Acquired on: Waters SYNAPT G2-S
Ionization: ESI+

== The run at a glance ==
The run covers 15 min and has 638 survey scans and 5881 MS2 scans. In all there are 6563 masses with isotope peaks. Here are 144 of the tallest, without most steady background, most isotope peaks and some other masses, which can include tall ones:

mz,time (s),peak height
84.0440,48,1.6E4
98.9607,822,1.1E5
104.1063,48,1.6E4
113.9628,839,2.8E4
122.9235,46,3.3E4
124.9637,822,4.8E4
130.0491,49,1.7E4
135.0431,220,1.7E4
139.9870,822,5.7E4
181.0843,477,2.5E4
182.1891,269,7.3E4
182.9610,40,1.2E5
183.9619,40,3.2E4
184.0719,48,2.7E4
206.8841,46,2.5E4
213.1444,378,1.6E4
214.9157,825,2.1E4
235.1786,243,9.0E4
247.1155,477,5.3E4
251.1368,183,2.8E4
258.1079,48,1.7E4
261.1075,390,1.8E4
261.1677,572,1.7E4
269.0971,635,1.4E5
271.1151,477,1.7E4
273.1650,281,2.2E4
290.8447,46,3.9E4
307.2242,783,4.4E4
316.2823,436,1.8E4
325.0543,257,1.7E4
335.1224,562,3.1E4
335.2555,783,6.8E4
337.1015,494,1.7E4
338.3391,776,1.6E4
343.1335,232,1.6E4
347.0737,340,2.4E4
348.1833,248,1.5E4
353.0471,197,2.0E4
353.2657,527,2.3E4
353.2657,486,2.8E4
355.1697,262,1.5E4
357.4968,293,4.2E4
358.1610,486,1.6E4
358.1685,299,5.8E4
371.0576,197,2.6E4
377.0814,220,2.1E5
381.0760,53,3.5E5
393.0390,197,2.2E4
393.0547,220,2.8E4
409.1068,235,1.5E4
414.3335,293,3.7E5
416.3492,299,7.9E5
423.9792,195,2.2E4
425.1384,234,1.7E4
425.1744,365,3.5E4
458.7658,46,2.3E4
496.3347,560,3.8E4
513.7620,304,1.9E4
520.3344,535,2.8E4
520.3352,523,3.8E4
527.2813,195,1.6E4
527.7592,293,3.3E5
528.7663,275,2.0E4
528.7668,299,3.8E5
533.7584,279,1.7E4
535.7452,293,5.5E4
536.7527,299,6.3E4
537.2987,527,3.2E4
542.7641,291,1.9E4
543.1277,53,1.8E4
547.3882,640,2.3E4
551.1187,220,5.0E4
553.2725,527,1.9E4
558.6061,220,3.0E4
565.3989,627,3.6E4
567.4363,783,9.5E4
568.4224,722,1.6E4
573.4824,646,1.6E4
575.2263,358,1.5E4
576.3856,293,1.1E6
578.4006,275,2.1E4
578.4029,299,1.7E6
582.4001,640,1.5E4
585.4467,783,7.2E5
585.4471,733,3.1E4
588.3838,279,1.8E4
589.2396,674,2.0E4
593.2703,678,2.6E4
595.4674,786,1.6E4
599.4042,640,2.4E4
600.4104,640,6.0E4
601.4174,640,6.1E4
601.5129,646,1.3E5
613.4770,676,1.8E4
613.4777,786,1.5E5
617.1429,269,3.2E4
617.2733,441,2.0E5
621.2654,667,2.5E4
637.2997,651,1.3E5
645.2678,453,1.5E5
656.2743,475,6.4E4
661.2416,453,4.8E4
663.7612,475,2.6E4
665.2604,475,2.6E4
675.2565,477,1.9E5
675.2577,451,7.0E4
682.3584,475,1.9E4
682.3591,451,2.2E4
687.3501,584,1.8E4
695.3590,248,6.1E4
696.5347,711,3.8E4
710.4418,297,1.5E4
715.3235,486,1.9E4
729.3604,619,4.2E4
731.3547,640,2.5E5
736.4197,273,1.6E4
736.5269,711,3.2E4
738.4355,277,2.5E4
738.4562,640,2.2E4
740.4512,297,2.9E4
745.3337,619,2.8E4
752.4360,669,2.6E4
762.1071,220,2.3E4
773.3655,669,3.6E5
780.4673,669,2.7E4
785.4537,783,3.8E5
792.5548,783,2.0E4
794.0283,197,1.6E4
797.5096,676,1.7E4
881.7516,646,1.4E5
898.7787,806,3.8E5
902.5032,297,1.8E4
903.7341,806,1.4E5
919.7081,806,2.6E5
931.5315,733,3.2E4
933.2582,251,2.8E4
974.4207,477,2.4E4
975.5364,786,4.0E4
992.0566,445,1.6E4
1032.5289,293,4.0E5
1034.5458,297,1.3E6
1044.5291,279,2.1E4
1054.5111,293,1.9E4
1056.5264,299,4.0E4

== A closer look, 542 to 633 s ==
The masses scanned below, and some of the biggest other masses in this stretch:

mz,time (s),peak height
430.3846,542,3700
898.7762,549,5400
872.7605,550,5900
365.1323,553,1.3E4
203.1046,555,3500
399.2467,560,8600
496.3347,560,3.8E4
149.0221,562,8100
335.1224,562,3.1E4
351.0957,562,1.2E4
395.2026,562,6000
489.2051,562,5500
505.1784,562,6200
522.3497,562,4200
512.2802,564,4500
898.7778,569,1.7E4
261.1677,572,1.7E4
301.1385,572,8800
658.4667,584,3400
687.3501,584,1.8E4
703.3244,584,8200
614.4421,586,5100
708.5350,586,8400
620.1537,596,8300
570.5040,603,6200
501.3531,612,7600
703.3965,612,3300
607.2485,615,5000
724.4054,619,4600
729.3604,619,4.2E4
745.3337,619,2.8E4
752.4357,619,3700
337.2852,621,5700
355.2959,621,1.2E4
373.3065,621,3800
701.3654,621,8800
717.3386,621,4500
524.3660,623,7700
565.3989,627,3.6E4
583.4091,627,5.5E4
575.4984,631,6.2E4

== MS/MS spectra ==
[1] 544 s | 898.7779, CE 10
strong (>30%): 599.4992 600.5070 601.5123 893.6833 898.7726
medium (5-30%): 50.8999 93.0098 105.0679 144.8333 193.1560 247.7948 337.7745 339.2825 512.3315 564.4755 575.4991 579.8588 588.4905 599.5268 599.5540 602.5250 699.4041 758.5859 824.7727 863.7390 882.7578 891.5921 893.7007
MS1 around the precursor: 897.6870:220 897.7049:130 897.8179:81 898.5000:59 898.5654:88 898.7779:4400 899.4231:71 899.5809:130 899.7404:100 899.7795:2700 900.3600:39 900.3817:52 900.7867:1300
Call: Level 3: TG 54:5 | C57H100O6 | [M+NH4]+. Sum composition; the individual chains are not resolved.
Peak assignments: m/z 575.4991 C37H67O4+; m/z 599.4992 C39H67O4+; m/z 600.5070 C39H68O4+•; m/z 602.5250 C39H70O4+•; m/z 898.7726 C57H104NO6+ precursor

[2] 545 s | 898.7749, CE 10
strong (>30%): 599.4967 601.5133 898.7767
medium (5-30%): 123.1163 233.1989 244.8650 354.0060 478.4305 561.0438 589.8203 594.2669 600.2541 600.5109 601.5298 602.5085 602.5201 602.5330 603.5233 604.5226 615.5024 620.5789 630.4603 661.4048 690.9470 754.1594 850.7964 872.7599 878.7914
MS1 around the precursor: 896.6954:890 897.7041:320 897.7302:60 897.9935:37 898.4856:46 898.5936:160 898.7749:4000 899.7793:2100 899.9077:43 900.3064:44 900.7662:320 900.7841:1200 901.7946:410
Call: Best ion formula, uncertain: C57H104NO6+. This scan alone may not settle the call.

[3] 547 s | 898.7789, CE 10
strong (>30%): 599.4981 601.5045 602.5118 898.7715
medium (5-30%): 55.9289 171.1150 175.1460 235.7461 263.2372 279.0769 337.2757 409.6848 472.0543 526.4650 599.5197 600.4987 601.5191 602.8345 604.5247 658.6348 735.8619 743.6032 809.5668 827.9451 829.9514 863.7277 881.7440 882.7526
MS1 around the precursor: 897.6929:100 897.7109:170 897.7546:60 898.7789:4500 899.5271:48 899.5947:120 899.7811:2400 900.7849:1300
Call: Formula only (level 4): ion C57H104NO6+; adduct uncertain.
Peak assignments: m/z 263.2372 C18H31O+; m/z 599.4981 C39H67O4+; m/z 599.5197 C36H71O6+; m/z 601.5045 C38H67NO4+•; m/z 601.5191 C39H69O4+; m/z 602.5118 C38H68NO4+; m/z 604.5247 C38H70NO4+; m/z 658.6348 C40H84NO5+; m/z 882.7526 C56H100NO6+ loss of CH4

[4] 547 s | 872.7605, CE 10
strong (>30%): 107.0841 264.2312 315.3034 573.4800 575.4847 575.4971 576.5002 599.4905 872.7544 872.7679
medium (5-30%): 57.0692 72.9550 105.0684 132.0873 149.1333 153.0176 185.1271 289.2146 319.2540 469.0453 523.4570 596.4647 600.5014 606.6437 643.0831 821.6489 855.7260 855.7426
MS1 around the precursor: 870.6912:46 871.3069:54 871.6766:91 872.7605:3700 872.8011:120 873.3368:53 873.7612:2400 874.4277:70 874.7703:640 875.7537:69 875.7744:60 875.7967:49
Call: Best ion formula, uncertain: C55H102NO6+.

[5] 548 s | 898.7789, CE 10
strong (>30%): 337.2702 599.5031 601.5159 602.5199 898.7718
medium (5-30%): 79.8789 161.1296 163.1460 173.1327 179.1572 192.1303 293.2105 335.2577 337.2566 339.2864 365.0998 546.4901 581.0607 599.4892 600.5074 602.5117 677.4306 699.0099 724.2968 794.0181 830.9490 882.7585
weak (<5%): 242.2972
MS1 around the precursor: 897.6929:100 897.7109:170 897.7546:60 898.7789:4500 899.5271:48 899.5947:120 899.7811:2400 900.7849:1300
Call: Level 3: TG 54:5 | C57H100O6 | [M+NH4]+.
Peak assignments: m/z 173.1327 C13H17+; m/z 293.2105 C18H29O3+; m/z 335.2577 C21H35O3+; m/z 337.2566 C17H37O6+; m/z 337.2702 C21H37O3+; m/z 339.2864 C21H39O3+; m/z 599.4892 C38H65NO4+•; m/z 599.5031 C39H67O4+; m/z 601.5159 C39H69O4+; m/z 602.5117 C38H68NO4+; m/z 898.7718 C57H104NO6+ precursor

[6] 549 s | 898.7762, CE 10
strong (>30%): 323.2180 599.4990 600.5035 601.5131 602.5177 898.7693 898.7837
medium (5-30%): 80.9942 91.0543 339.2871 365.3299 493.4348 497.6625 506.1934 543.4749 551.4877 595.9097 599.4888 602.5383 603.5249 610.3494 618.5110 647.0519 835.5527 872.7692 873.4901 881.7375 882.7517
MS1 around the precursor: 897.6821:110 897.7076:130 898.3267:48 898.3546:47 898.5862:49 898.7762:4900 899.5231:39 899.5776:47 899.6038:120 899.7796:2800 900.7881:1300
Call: Lipid: TG 54:5 (C57H100O6, [M+NH4]+).
Peak assignments: m/z 91.0543 C7H7+; m/z 339.2871 C21H39O3+; m/z 543.4749 C36H63O3+; m/z 599.4888 C38H65NO4+•; m/z 599.4990 C39H67O4+; m/z 601.5131 C39H69O4+; m/z 618.5110 C38H68NO5+; m/z 872.7692 C55H102NO6+ loss of C2H2; m/z 882.7517 C56H100NO6+ loss of CH4; m/z 898.7837 C57H104NO6+ precursor

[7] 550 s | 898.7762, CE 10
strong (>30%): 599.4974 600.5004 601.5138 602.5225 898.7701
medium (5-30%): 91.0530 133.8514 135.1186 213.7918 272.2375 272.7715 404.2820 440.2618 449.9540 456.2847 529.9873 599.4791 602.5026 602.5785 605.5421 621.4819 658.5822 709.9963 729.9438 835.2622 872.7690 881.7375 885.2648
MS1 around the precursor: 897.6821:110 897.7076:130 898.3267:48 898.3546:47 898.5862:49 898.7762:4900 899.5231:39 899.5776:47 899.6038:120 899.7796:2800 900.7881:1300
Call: Formula only (level 4): ion C57H104NO6+; adduct uncertain.
Peak assignments: m/z 91.0530 C7H7+; m/z 272.2375 C19H30N+; m/z 599.4974 C39H67O4+; m/z 600.5004 C38H66NO4+; m/z 601.5138 C39H69O4+; m/z 602.5225 C39H70O4+•; m/z 602.5785 C44H74+•; m/z 872.7690 C55H102NO6+ loss of C2H2

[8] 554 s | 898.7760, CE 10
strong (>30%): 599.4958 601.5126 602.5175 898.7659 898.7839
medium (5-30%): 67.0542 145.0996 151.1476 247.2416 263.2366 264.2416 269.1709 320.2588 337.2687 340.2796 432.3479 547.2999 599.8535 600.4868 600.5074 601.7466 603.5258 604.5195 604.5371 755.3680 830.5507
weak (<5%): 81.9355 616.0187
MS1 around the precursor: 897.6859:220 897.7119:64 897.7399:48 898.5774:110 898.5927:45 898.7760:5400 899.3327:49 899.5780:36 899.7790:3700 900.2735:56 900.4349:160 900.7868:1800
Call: Lipid: TG 54:5 (C57H100O6, [M+NH4]+).
Peak assignments: m/z 67.0542 C5H7+; m/z 145.0996 C11H13+; m/z 151.1476 C11H19+; m/z 247.2416 C18H31+; m/z 263.2366 C18H31O+; m/z 320.2588 C20H34NO2+; m/z 432.3479 C27H46NO3+; m/z 600.5074 C39H68O4+•; m/z 604.5371 C39H72O4+•; m/z 898.7839 C57H104NO6+ precursor

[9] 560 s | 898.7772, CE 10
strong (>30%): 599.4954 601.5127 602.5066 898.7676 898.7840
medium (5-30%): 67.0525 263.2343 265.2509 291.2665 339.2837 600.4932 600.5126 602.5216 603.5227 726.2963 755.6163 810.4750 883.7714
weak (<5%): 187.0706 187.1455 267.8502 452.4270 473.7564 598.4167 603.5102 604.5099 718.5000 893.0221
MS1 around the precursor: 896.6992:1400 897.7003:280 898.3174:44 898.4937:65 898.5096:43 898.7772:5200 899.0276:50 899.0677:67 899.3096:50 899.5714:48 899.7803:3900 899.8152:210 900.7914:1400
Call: Level 3: TG 54:5 | C57H100O6 | [M+NH4]+. Only the total of carbons and double bonds is known.
Peak assignments: m/z 263.2343 C18H31O+; m/z 265.2509 C18H33O+; m/z 291.2665 C20H35O+; m/z 600.4932 C38H66NO4+; m/z 755.6163 C48H83O6+; m/z 898.7840 C57H104NO6+ precursor

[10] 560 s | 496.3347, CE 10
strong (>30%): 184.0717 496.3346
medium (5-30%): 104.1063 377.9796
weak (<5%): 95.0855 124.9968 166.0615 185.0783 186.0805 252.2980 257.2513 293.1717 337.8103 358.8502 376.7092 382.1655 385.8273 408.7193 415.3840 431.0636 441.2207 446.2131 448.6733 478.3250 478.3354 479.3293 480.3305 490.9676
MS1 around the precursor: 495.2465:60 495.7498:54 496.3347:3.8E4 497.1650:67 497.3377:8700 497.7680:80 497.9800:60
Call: lysophosphatidylcholine; LPC 16:0; C24H50NO7P; [M+H]+. Branching and the place of the chain on the backbone are not determined.
Peak assignments: m/z 104.1063 C5H14NO+; m/z 184.0717 C5H15NO4P+; m/z 478.3250 C24H49NO6P+ loss of H2O; m/z 496.3346 C24H51NO7P+ precursor

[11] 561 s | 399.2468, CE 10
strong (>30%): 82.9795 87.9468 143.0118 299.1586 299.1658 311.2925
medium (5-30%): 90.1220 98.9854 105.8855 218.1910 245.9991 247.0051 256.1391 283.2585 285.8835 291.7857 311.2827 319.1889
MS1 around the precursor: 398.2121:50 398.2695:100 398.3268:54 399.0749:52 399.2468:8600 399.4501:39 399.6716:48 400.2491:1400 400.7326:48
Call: Best ion formula, uncertain: C18H40O7P+. Some main peaks are unassigned, so the spectrum may be mixed.

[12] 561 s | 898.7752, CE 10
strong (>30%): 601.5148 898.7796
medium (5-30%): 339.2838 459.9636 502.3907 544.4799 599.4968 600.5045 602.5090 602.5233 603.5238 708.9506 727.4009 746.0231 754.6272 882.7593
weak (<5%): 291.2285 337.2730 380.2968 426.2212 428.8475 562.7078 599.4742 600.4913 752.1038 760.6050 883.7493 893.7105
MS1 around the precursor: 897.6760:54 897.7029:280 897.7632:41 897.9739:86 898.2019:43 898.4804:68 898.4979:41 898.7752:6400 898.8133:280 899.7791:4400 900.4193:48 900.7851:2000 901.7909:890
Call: [M+NH4]+ of TG 54:5, C57H100O6 (rule-based lipid annotation). Only the total of carbons and double bonds is known.
Peak assignments: m/z 337.2730 C21H37O3+; m/z 502.3907 C31H52NO4+; m/z 601.5148 C39H69O4+; m/z 602.5090 C38H68NO4+; m/z 602.5233 C39H70O4+•; m/z 754.6272 C48H84NO5+; m/z 898.7796 C57H104NO6+ precursor

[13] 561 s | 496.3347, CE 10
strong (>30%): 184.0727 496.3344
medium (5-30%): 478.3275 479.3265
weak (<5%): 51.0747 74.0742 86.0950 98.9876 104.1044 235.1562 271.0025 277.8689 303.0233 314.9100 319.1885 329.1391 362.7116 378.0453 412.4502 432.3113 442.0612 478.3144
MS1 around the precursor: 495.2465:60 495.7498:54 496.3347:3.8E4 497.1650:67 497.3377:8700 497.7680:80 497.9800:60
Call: Composition C24H51NO7P+; not identified further. Confidence 0.96.
Peak assignments: m/z 86.0950 C5H12N+; m/z 184.0727 C5H15NO4P+; m/z 478.3275 C24H49NO6P+ loss of H2O; m/z 496.3344 C24H51NO7P+ precursor

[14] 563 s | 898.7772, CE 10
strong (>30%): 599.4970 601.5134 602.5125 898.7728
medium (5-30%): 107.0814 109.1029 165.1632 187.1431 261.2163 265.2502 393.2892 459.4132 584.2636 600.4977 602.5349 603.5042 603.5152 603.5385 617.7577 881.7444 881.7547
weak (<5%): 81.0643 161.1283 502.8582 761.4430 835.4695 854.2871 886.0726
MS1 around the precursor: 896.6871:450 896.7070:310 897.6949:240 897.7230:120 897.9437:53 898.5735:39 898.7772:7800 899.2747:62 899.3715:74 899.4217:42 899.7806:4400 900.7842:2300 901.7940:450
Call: Level 4: C57H104NO6+.
Peak assignments: m/z 165.1632 C12H21+; m/z 265.2502 C18H33O+; m/z 601.5134 C39H69O4+; m/z 602.5125 C38H68NO4+; m/z 602.5349 C35H72NO6+; m/z 881.7547 C57H101O6+ loss of NH3; m/z 898.7728 C57H104NO6+ precursor

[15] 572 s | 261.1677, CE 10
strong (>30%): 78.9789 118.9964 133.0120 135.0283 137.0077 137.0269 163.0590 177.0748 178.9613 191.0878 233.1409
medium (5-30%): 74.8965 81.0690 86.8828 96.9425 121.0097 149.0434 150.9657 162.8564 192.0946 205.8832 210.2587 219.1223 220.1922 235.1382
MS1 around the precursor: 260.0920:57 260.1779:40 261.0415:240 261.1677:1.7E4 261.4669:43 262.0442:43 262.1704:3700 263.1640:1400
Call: Precursor loses C3H6 to 219.1223.

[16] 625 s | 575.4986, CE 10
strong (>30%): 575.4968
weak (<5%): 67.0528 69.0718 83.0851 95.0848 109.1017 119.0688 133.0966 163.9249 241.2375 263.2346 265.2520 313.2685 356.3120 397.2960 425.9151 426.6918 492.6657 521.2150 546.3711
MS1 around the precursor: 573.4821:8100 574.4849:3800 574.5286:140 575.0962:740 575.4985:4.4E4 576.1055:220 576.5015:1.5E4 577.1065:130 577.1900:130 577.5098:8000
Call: Best ion formula, uncertain: C37H67O4+. This scan alone may not settle the call.

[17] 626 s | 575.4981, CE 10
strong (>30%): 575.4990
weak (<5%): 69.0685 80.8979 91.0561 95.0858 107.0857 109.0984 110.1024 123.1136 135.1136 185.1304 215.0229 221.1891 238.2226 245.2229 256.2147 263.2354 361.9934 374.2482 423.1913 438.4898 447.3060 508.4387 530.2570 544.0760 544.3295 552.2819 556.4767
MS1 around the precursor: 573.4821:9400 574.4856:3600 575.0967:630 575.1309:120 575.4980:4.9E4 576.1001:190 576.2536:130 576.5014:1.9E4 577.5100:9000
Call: Best ion formula, uncertain: C37H67O4+. This scan alone may not settle the call.

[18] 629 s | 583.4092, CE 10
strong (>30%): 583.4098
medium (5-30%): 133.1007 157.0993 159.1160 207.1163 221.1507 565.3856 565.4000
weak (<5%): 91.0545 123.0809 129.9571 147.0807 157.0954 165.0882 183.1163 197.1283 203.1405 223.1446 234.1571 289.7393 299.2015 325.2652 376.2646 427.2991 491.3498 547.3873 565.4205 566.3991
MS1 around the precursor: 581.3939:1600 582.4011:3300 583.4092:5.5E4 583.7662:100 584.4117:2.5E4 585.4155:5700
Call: Best ion formula, uncertain: C40H55O3+.

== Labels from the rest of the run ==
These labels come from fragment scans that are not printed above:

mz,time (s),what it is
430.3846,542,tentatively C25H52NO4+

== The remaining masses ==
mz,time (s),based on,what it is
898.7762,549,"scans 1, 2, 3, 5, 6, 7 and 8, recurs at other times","TG 54:5, C57H100O6 [M+NH4]+ (perhaps background, or a peak's tail)"
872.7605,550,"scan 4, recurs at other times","tentatively C55H102NO6+ (perhaps background, or a peak's tail)"
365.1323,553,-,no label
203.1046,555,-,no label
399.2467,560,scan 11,tentatively C18H40O7P+ (the spectrum may be mixed)
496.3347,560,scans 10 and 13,"LPC 16:0, C24H50NO7P [M+H]+"
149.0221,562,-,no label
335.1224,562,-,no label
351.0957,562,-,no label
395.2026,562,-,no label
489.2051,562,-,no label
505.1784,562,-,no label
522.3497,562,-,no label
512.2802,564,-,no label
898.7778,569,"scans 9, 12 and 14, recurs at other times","TG 54:5, C57H100O6 [M+NH4]+ (perhaps background, or a peak's tail)"
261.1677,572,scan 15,no label
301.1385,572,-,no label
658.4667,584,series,"likely an ethoxylated polymer, one of a series 44.026 Da apart in neutral mass"
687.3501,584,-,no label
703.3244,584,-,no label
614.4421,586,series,"likely an ethoxylated polymer, one of a series 44.026 Da apart in neutral mass"
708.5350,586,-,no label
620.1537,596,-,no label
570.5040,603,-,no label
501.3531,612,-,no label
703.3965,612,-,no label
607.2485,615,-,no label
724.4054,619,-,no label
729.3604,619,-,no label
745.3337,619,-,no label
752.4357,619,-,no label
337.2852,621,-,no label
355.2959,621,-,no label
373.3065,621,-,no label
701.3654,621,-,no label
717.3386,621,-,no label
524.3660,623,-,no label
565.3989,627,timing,probably an in-source fragment of the molecule that gives 583.4091 (tentatively C40H55O3+)
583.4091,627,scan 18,tentatively C40H55O3+
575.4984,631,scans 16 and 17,tentatively C37H67O4+